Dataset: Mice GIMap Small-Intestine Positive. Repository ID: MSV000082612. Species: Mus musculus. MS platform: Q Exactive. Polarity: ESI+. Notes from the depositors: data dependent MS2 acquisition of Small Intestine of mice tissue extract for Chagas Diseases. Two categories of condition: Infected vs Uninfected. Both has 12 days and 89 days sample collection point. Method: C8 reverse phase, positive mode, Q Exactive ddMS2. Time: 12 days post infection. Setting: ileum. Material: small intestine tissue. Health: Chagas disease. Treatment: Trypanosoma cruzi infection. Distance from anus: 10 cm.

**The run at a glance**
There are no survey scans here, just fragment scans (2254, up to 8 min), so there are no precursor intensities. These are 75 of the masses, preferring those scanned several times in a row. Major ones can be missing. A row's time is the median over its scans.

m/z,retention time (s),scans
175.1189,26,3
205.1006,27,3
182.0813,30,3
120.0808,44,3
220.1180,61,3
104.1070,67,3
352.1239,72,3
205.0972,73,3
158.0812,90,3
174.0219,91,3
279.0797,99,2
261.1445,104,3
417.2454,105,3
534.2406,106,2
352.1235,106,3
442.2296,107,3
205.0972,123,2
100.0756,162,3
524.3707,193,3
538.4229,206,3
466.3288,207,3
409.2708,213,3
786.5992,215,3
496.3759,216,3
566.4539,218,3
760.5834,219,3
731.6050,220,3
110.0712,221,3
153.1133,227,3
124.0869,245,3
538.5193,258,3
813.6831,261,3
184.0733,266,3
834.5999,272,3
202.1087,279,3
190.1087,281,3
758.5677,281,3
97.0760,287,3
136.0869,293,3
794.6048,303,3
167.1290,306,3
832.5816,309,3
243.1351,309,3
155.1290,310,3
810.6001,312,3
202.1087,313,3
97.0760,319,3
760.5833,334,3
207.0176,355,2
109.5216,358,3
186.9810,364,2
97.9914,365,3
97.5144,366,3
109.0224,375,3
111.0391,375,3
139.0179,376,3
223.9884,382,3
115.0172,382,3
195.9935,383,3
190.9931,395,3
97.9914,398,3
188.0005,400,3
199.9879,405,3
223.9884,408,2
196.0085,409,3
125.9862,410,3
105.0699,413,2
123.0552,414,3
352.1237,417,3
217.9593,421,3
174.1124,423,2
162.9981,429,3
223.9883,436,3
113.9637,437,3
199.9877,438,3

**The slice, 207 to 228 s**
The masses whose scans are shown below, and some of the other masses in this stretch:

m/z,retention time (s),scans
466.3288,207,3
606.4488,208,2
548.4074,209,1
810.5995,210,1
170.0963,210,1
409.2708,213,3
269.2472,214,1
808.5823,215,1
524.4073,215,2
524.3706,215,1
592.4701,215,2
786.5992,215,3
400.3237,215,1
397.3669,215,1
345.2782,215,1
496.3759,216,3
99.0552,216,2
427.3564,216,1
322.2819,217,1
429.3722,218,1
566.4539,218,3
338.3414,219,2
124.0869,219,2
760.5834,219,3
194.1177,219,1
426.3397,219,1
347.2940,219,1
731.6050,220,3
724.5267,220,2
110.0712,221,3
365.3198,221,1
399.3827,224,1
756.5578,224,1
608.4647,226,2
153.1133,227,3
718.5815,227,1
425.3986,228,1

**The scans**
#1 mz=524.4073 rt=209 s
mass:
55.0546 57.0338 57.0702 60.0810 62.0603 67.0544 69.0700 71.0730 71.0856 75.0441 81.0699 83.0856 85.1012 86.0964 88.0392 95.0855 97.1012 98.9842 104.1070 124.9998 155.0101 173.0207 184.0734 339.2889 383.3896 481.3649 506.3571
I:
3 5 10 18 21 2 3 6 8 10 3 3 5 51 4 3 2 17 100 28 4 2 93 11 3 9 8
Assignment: C27H59NO6P+; most likely C27H58NO6P as [M+H]+. No structure assigned. Class: Glycerophospholipids.
Peak formulas, by exact mass: 481.3649 = C25H54O6P+ (loss of C2H5N); 184.0734 = C5H15NO4P+; 124.9998 = C2H6O4P+; 104.1070 = C5H14NO+; 98.9842 = H4O4P+; 86.0964 = C5H12N+; 85.1012 = C6H13+; 75.0441 = C3H7O2+; 71.0856 = C5H11+; 62.0603 = C2H8NO+; 60.0810 = C3H10N+; 57.0702 = C4H9+; 57.0338 = C3H5O+

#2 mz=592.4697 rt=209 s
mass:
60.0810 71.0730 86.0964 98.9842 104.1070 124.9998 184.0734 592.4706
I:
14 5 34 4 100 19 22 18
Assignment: Lipid LPC O-24:1 (C32H66NO6P, [M+H]+); chains and positions are not fixed.
Peak formulas, by exact mass: 592.4706 = precursor; 184.0734 = C5H15NO4P+; 124.9998 = C2H6O4P+; 104.1070 = C5H14NO+; 86.0964 = C5H12N+; 60.0810 = C3H10N+

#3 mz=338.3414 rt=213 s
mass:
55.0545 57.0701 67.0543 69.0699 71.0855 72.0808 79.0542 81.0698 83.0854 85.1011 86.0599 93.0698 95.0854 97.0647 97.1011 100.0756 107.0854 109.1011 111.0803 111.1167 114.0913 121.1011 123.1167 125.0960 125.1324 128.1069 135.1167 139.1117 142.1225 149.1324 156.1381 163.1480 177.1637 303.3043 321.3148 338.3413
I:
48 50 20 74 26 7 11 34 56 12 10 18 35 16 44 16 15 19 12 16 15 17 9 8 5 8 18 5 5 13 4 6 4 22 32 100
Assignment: Lipid FA 22:1 amide (C22H43NO, [M+H]+), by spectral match. Class: fatty acid amide.
Peak formulas, by exact mass: 338.3413 = precursor; 321.3148 = C22H41O+ (loss of NH3); 303.3043 = C22H39+ (loss of H2O + NH3); 177.1637 = C13H21+; 163.1480 = C12H19+; 156.1381 = C9H18NO+; 149.1324 = C11H17+; 142.1225 = C8H16NO+; 139.1117 = C9H15O+; 135.1167 = C10H15+; 128.1069 = C7H14NO+; 125.1324 = C9H17+; 125.0960 = C8H13O+; 123.1167 = C9H15+; 121.1011 = C9H13+; 114.0913 = C6H12NO+; 111.1167 = C8H15+; 111.0803 = C7H11O+; 109.1011 = C8H13+; 107.0854 = C8H11+; 100.0756 = C5H10NO+; 97.1011 = C7H13+; 97.0647 = C6H9O+; 95.0854 = C7H11+; 93.0698 = C7H9+; 86.0599 = C4H8NO+; 85.1011 = C6H13+; 83.0854 = C6H11+; 81.0698 = C6H9+; 79.0542 = C6H7+; 71.0855 = C5H11+; 69.0699 = C5H9+; 67.0543 = C5H7+; 57.0701 = C4H9+; 55.0545 = C4H7+

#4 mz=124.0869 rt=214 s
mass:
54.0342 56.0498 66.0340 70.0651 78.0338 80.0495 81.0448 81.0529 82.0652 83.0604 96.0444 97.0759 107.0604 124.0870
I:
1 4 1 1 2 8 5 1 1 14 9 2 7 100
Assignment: The ion is C6H10N3+.
Peak formulas, by exact mass: 124.0870 = precursor; 107.0604 = C6H7N2+ (loss of NH3); 97.0759 = C5H9N2+ (loss of HCN); 83.0604 = C4H7N2+ (loss of C2H3N); 82.0652 = C5H8N+ (loss of CH2N2); 81.0448 = C4H5N2+ (loss of C2H5N); 80.0495 = C5H6N+ (loss of CH4N2); 78.0338 = C5H4N+ (loss of CH6N2); 70.0651 = C4H8N+ (loss of C2H2N2); 56.0498 = C3H6N+ (loss of C3H4N2); 54.0342 = C3H4N+ (loss of C3H6N2)

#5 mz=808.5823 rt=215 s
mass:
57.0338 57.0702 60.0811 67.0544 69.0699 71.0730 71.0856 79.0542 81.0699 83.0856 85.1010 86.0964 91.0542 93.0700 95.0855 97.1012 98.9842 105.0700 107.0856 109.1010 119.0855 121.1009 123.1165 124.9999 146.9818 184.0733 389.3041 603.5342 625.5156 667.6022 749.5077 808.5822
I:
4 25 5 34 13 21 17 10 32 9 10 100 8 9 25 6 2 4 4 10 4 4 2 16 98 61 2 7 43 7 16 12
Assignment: Ion formula probably C44H84NNaO8P+.
Peak formulas, by exact mass: 808.5822 = precursor; 749.5077 = C41H75NaO8P+ (loss of C3H9N); 146.9818 = C2H5NaO4P+; 109.1010 = C8H13+; 105.0700 = C8H9+; 97.1012 = C7H13+; 95.0855 = C7H11+; 93.0700 = C7H9+; 91.0542 = C7H7+; 86.0964 = C5H12N+; 85.1010 = C6H13+; 83.0856 = C6H11+; 81.0699 = C6H9+; 79.0542 = C6H7+; 71.0856 = C5H11+; 69.0699 = C5H9+; 67.0544 = C5H7+; 60.0811 = C3H10N+; 57.0702 = C4H9+; 57.0338 = C3H5O+

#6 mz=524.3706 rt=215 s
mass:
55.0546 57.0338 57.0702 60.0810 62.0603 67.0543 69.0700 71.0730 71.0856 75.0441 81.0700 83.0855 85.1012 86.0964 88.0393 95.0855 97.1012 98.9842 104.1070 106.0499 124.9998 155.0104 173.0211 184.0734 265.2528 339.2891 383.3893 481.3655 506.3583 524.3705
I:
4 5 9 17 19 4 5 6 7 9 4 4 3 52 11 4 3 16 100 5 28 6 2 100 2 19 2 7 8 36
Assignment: Lipid: LPC 18:0 (C26H54NO7P, [M+H]+).
Peak formulas, by exact mass: 524.3705 = precursor; 506.3583 = C26H53NO6P+ (loss of H2O); 481.3655 = C25H54O6P+ (loss of HNCO); 339.2891 = C21H39O3+; 184.0734 = C5H15NO4P+; 155.0104 = C3H8O5P+; 124.9998 = C2H6O4P+; 106.0499 = C3H8NO3+; 104.1070 = C5H14NO+; 98.9842 = H4O4P+; 95.0855 = C7H11+; 88.0393 = C3H6NO2+; 86.0964 = C5H12N+; 75.0441 = C3H7O2+; 71.0856 = C5H11+; 69.0700 = C5H9+; 62.0603 = C2H8NO+; 60.0810 = C3H10N+; 57.0702 = C4H9+; 57.0338 = C3H5O+

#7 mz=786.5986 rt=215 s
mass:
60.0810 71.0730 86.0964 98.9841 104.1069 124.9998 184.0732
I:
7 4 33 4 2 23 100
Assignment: Lipid: PC 36:2 (C44H84NO8P, [M+H]+).
Peak formulas, by exact mass: 184.0732 = C5H15NO4P+; 124.9998 = C2H6O4P+; 98.9841 = H4O4P+; 86.0964 = C5H12N+; 60.0810 = C3H10N+

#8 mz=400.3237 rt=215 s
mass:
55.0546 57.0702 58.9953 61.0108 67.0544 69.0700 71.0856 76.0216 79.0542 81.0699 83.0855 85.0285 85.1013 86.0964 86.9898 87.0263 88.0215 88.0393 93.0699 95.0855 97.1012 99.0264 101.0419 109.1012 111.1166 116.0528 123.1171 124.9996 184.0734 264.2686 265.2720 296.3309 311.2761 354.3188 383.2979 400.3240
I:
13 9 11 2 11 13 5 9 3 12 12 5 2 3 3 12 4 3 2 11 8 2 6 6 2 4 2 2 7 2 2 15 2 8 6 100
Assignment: Best formula C23H45NO2S as [M+H]+; not identified further.
Peak formulas, by exact mass: 400.3240 = precursor; 383.2979 = C23H43O2S+ (loss of NH3); 354.3188 = C22H44NS+ (loss of CH2O2); 311.2761 = C20H39S+ (loss of C3H7NO2); 296.3309 = C20H42N+; 264.2686 = C18H34N+; 123.1171 = C9H15+; 116.0528 = C5H10NS+; 111.1166 = C8H15+; 109.1012 = C8H13+; 101.0419 = C5H9S+; 99.0264 = C5H7S+; 97.1012 = C7H13+; 95.0855 = C7H11+; 93.0699 = C7H9+; 88.0393 = C3H6NO2+; 88.0215 = C3H6NS+; 87.0263 = C4H7S+; 86.9898 = C3H3OS+; 86.0964 = C5H12N+; 85.1013 = C6H13+; 85.0285 = C4H5O2+; 83.0855 = C6H11+; 81.0699 = C6H9+; 79.0542 = C6H7+; 76.0216 = C2H6NS+; 71.0856 = C5H11+; 69.0700 = C5H9+; 67.0544 = C5H7+; 61.0108 = C2H5S+; 58.9953 = C2H3S+; 57.0702 = C4H9+; 55.0546 = C4H7+

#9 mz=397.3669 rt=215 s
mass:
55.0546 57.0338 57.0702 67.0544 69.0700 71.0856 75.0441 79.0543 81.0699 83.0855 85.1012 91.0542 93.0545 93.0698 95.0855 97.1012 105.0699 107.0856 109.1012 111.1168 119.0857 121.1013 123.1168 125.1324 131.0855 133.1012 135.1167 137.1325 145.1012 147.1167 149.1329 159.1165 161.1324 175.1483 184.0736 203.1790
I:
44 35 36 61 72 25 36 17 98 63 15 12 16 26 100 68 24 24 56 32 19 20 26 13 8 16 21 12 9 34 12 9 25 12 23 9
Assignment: The ion is C25H49O3+.
Peak formulas, by exact mass: 203.1790 = C15H23+; 175.1483 = C13H19+; 161.1324 = C12H17+; 159.1165 = C12H15+; 149.1329 = C11H17+; 147.1167 = C11H15+; 145.1012 = C11H13+; 137.1325 = C10H17+; 135.1167 = C10H15+; 133.1012 = C10H13+; 131.0855 = C10H11+; 125.1324 = C9H17+; 123.1168 = C9H15+; 121.1013 = C9H13+; 119.0857 = C9H11+; 111.1168 = C8H15+; 109.1012 = C8H13+; 107.0856 = C8H11+; 105.0699 = C8H9+; 97.1012 = C7H13+; 95.0855 = C7H11+; 93.0698 = C7H9+; 93.0545 = C3H9O3+; 91.0542 = C7H7+; 85.1012 = C6H13+; 83.0855 = C6H11+; 81.0699 = C6H9+; 79.0543 = C6H7+; 75.0441 = C3H7O2+; 71.0856 = C5H11+; 69.0700 = C5H9+; 67.0544 = C5H7+; 57.0702 = C4H9+; 57.0338 = C3H5O+; 55.0546 = C4H7+

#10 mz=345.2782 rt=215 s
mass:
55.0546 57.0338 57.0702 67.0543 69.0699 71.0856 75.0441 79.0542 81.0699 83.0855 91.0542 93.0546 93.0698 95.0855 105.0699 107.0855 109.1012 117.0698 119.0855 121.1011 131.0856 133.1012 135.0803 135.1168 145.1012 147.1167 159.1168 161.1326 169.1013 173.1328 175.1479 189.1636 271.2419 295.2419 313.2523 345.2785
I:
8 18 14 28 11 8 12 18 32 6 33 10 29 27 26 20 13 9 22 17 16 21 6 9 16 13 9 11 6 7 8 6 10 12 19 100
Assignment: The ion is C23H37O2+.
Peak formulas, by exact mass: 345.2785 = precursor; 313.2523 = C22H33O+ (loss of CH4O); 295.2419 = C22H31+; 271.2419 = C20H31+ (loss of C3H6O2); 189.1636 = C14H21+; 175.1479 = C13H19+; 173.1328 = C13H17+; 169.1013 = C13H13+; 161.1326 = C12H17+; 159.1168 = C12H15+; 147.1167 = C11H15+; 145.1012 = C11H13+; 135.1168 = C10H15+; 135.0803 = C9H11O+; 133.1012 = C10H13+; 131.0856 = C10H11+; 121.1011 = C9H13+; 119.0855 = C9H11+; 117.0698 = C9H9+; 109.1012 = C8H13+; 107.0855 = C8H11+; 105.0699 = C8H9+; 95.0855 = C7H11+; 93.0698 = C7H9+; 91.0542 = C7H7+; 83.0855 = C6H11+; 81.0699 = C6H9+; 79.0542 = C6H7+; 75.0441 = C3H7O2+; 71.0856 = C5H11+; 69.0699 = C5H9+; 67.0543 = C5H7+; 57.0702 = C4H9+; 57.0338 = C3H5O+; 55.0546 = C4H7+

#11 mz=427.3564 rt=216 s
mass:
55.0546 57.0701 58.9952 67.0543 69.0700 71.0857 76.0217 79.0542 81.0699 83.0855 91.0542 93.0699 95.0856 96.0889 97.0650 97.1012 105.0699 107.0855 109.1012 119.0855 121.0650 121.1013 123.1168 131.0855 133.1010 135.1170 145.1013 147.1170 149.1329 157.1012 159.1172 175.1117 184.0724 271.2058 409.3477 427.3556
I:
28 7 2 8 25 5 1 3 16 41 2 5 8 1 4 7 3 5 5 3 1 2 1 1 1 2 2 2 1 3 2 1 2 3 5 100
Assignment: The ion is C29H47O2+. Class: Steroids and steroid derivatives.
Peak formulas, by exact mass: 427.3556 = precursor; 409.3477 = C29H45O+ (loss of H2O); 271.2058 = C19H27O+; 159.1172 = C12H15+; 157.1012 = C12H13+; 147.1170 = C11H15+; 145.1013 = C11H13+; 135.1170 = C10H15+; 121.1013 = C9H13+; 119.0855 = C9H11+; 109.1012 = C8H13+; 107.0855 = C8H11+; 105.0699 = C8H9+; 97.1012 = C7H13+; 97.0650 = C6H9O+; 95.0856 = C7H11+; 93.0699 = C7H9+; 91.0542 = C7H7+; 83.0855 = C6H11+; 81.0699 = C6H9+; 79.0542 = C6H7+; 71.0857 = C5H11+; 69.0700 = C5H9+; 67.0543 = C5H7+; 57.0701 = C4H9+; 55.0546 = C4H7+

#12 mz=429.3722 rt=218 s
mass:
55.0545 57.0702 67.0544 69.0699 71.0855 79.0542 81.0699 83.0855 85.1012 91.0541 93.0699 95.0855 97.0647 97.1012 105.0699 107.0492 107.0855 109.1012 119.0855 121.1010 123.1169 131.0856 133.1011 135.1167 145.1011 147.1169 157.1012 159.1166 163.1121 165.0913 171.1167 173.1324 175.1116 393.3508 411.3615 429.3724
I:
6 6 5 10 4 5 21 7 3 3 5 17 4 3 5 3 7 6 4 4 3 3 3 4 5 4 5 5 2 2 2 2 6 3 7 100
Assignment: C29H49O2+; most likely C29H48O2 as [M+H]+. No structure assigned.
Peak formulas, by exact mass: 429.3724 = precursor; 411.3615 = C29H47O+ (loss of H2O); 393.3508 = C29H45+ (loss of 2 H2O); 175.1116 = C12H15O+; 173.1324 = C13H17+; 171.1167 = C13H15+; 165.0913 = C10H13O2+; 163.1121 = C11H15O+; 159.1166 = C12H15+; 157.1012 = C12H13+; 147.1169 = C11H15+; 145.1011 = C11H13+; 135.1167 = C10H15+; 133.1011 = C10H13+; 131.0856 = C10H11+; 123.1169 = C9H15+; 121.1010 = C9H13+; 119.0855 = C9H11+; 109.1012 = C8H13+; 107.0855 = C8H11+; 107.0492 = C7H7O+; 105.0699 = C8H9+; 97.1012 = C7H13+; 97.0647 = C6H9O+; 95.0855 = C7H11+; 93.0699 = C7H9+; 91.0541 = C7H7+; 85.1012 = C6H13+; 83.0855 = C6H11+; 81.0699 = C6H9+; 79.0542 = C6H7+; 71.0855 = C5H11+; 69.0699 = C5H9+; 67.0544 = C5H7+; 57.0702 = C4H9+; 55.0545 = C4H7+
Candidates for C29H48O2 [M+H]+, with the chance of each: 0.46 CCC(CCC(C)C1CCC2C3C(=O)C=C4CC(O)CCC4(C)C3CCC12C)C(C)C; 0.08 Stigmastane-3,6-dione, CCC(CCC(C)C1CCC2C3CC(=O)C4CC(=O)CCC4(C)C3CCC12C)C(C)C; 0.04 CCC(CCC(C)C1CCC2C3C(C=O)=C4CC(O)CCC4(C)C3CCC12C)C(C)C; 0.03 CCC(CCC(C)C1CCC2C3C(=O)C(=O)C4CCCCC4(C)C3CCC12C)C(C)C; 0.39 not listed

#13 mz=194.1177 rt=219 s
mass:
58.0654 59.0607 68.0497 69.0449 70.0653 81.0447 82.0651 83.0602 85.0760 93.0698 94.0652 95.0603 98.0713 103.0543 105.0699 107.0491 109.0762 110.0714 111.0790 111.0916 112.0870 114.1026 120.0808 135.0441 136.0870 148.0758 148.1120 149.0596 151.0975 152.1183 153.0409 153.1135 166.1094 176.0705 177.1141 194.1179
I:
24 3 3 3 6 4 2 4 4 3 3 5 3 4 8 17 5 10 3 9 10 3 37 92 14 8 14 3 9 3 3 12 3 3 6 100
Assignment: The ion is C11H16NO2+.
Peak formulas, by exact mass: 194.1179 = precursor; 148.1120 = C10H14N+ (loss of CH2O2); 148.0758 = C9H10NO+ (loss of C2H6O); 135.0441 = C8H7O2+ (loss of C3H9N); 120.0808 = C8H10N+ (loss of C3H6O2); 107.0491 = C7H7O+ (loss of C4H9NO); 105.0699 = C8H9+ (loss of C3H7NO2); 103.0543 = C8H7+ (loss of C3H9NO2); 70.0653 = C4H8N+; 58.0654 = C3H8N+

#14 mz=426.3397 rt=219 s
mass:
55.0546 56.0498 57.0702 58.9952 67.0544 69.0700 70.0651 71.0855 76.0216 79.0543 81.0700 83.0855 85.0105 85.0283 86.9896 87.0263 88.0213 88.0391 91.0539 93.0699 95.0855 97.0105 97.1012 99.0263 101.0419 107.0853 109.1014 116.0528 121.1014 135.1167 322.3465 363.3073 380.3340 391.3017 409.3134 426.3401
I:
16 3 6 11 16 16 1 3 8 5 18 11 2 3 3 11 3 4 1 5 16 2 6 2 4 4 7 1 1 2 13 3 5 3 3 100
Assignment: C25H48NO2S+ fits the precursor's mass; [M+H]+ of C25H47NO2S. Structure not assigned.
Peak formulas, by exact mass: 426.3401 = precursor; 409.3134 = C25H45O2S+ (loss of NH3); 391.3017 = C25H43OS+ (loss of H2O + NH3); 380.3340 = C24H46NS+ (loss of CH2O2); 363.3073 = C24H43S+ (loss of CH5NO2); 322.3465 = C22H44N+; 135.1167 = C10H15+; 121.1014 = C9H13+; 116.0528 = C5H10NS+; 109.1014 = C8H13+; 107.0853 = C8H11+; 101.0419 = C5H9S+; 99.0263 = C5H7S+; 97.1012 = C7H13+; 97.0105 = C5H5S+; 95.0855 = C7H11+; 93.0699 = C7H9+; 91.0539 = C7H7+; 88.0391 = C3H6NO2+; 88.0213 = C3H6NS+; 87.0263 = C4H7S+; 86.9896 = C3H3OS+; 85.0283 = C4H5O2+; 85.0105 = C4H5S+; 83.0855 = C6H11+; 81.0700 = C6H9+; 79.0543 = C6H7+; 76.0216 = C2H6NS+; 71.0855 = C5H11+; 70.0651 = C4H8N+; 69.0700 = C5H9+; 67.0544 = C5H7+; 58.9952 = C2H3S+; 57.0702 = C4H9+; 56.0498 = C3H6N+; 55.0546 = C4H7+

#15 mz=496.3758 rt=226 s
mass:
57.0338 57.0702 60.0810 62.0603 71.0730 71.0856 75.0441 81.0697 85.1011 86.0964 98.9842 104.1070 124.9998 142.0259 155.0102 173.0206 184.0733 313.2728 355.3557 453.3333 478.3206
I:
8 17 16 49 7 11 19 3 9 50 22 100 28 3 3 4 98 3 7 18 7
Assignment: The ion is C25H55NO6P+. Class: Glycerophospholipids.
Peak formulas, by exact mass: 453.3333 = C23H50O6P+ (loss of C2H5N); 355.3557 = C23H47O2+; 184.0733 = C5H15NO4P+; 173.0206 = C3H10O6P+; 124.9998 = C2H6O4P+; 104.1070 = C5H14NO+; 98.9842 = H4O4P+; 86.0964 = C5H12N+; 85.1011 = C6H13+; 75.0441 = C3H7O2+; 71.0856 = C5H11+; 62.0603 = C2H8NO+; 60.0810 = C3H10N+; 57.0702 = C4H9+; 57.0338 = C3H5O+

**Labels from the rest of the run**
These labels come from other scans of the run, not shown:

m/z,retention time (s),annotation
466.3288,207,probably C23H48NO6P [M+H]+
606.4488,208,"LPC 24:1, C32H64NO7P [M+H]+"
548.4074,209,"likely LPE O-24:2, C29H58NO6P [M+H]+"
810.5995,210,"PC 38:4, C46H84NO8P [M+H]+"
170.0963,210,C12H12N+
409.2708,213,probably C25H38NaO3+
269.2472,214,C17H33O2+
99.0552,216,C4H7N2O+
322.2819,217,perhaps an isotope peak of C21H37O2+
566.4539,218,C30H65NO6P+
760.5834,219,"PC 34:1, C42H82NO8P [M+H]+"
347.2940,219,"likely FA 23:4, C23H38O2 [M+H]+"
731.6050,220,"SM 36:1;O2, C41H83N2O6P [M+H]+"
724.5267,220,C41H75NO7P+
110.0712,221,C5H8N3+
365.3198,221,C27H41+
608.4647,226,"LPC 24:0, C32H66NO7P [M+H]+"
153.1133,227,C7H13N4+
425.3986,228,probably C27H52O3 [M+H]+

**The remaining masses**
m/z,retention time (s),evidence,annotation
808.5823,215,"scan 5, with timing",probably [M+Na]+ of the molecule that gives 786.5992 (PC 36:2)
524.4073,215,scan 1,probably C27H58NO6P [M+H]+
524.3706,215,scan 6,"LPC 18:0, C26H54NO7P [M+H]+"
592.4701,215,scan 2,"LPC O-24:1, C32H66NO6P [M+H]+"
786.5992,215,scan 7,"PC 36:2, C44H84NO8P [M+H]+"
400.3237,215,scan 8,probably C23H45NO2S [M+H]+
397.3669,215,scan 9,C25H49O3+
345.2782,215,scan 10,C23H37O2+
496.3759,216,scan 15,C25H55NO6P+
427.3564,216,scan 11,C29H47O2+
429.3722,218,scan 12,probably C29H48O2 [M+H]+
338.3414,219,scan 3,"putatively FA 22:1 amide, C22H43NO [M+H]+, usually a lab contaminant"
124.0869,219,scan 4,C6H10N3+
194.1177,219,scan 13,C11H16NO2+
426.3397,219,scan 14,probably C25H47NO2S [M+H]+
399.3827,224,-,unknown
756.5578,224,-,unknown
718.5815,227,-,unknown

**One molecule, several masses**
- At 215 s, 2 masses probably come from one molecule, PC 36:2 (C44H84NO8P): 786.5992 [M+H]+ and 808.5823 [M+Na]+.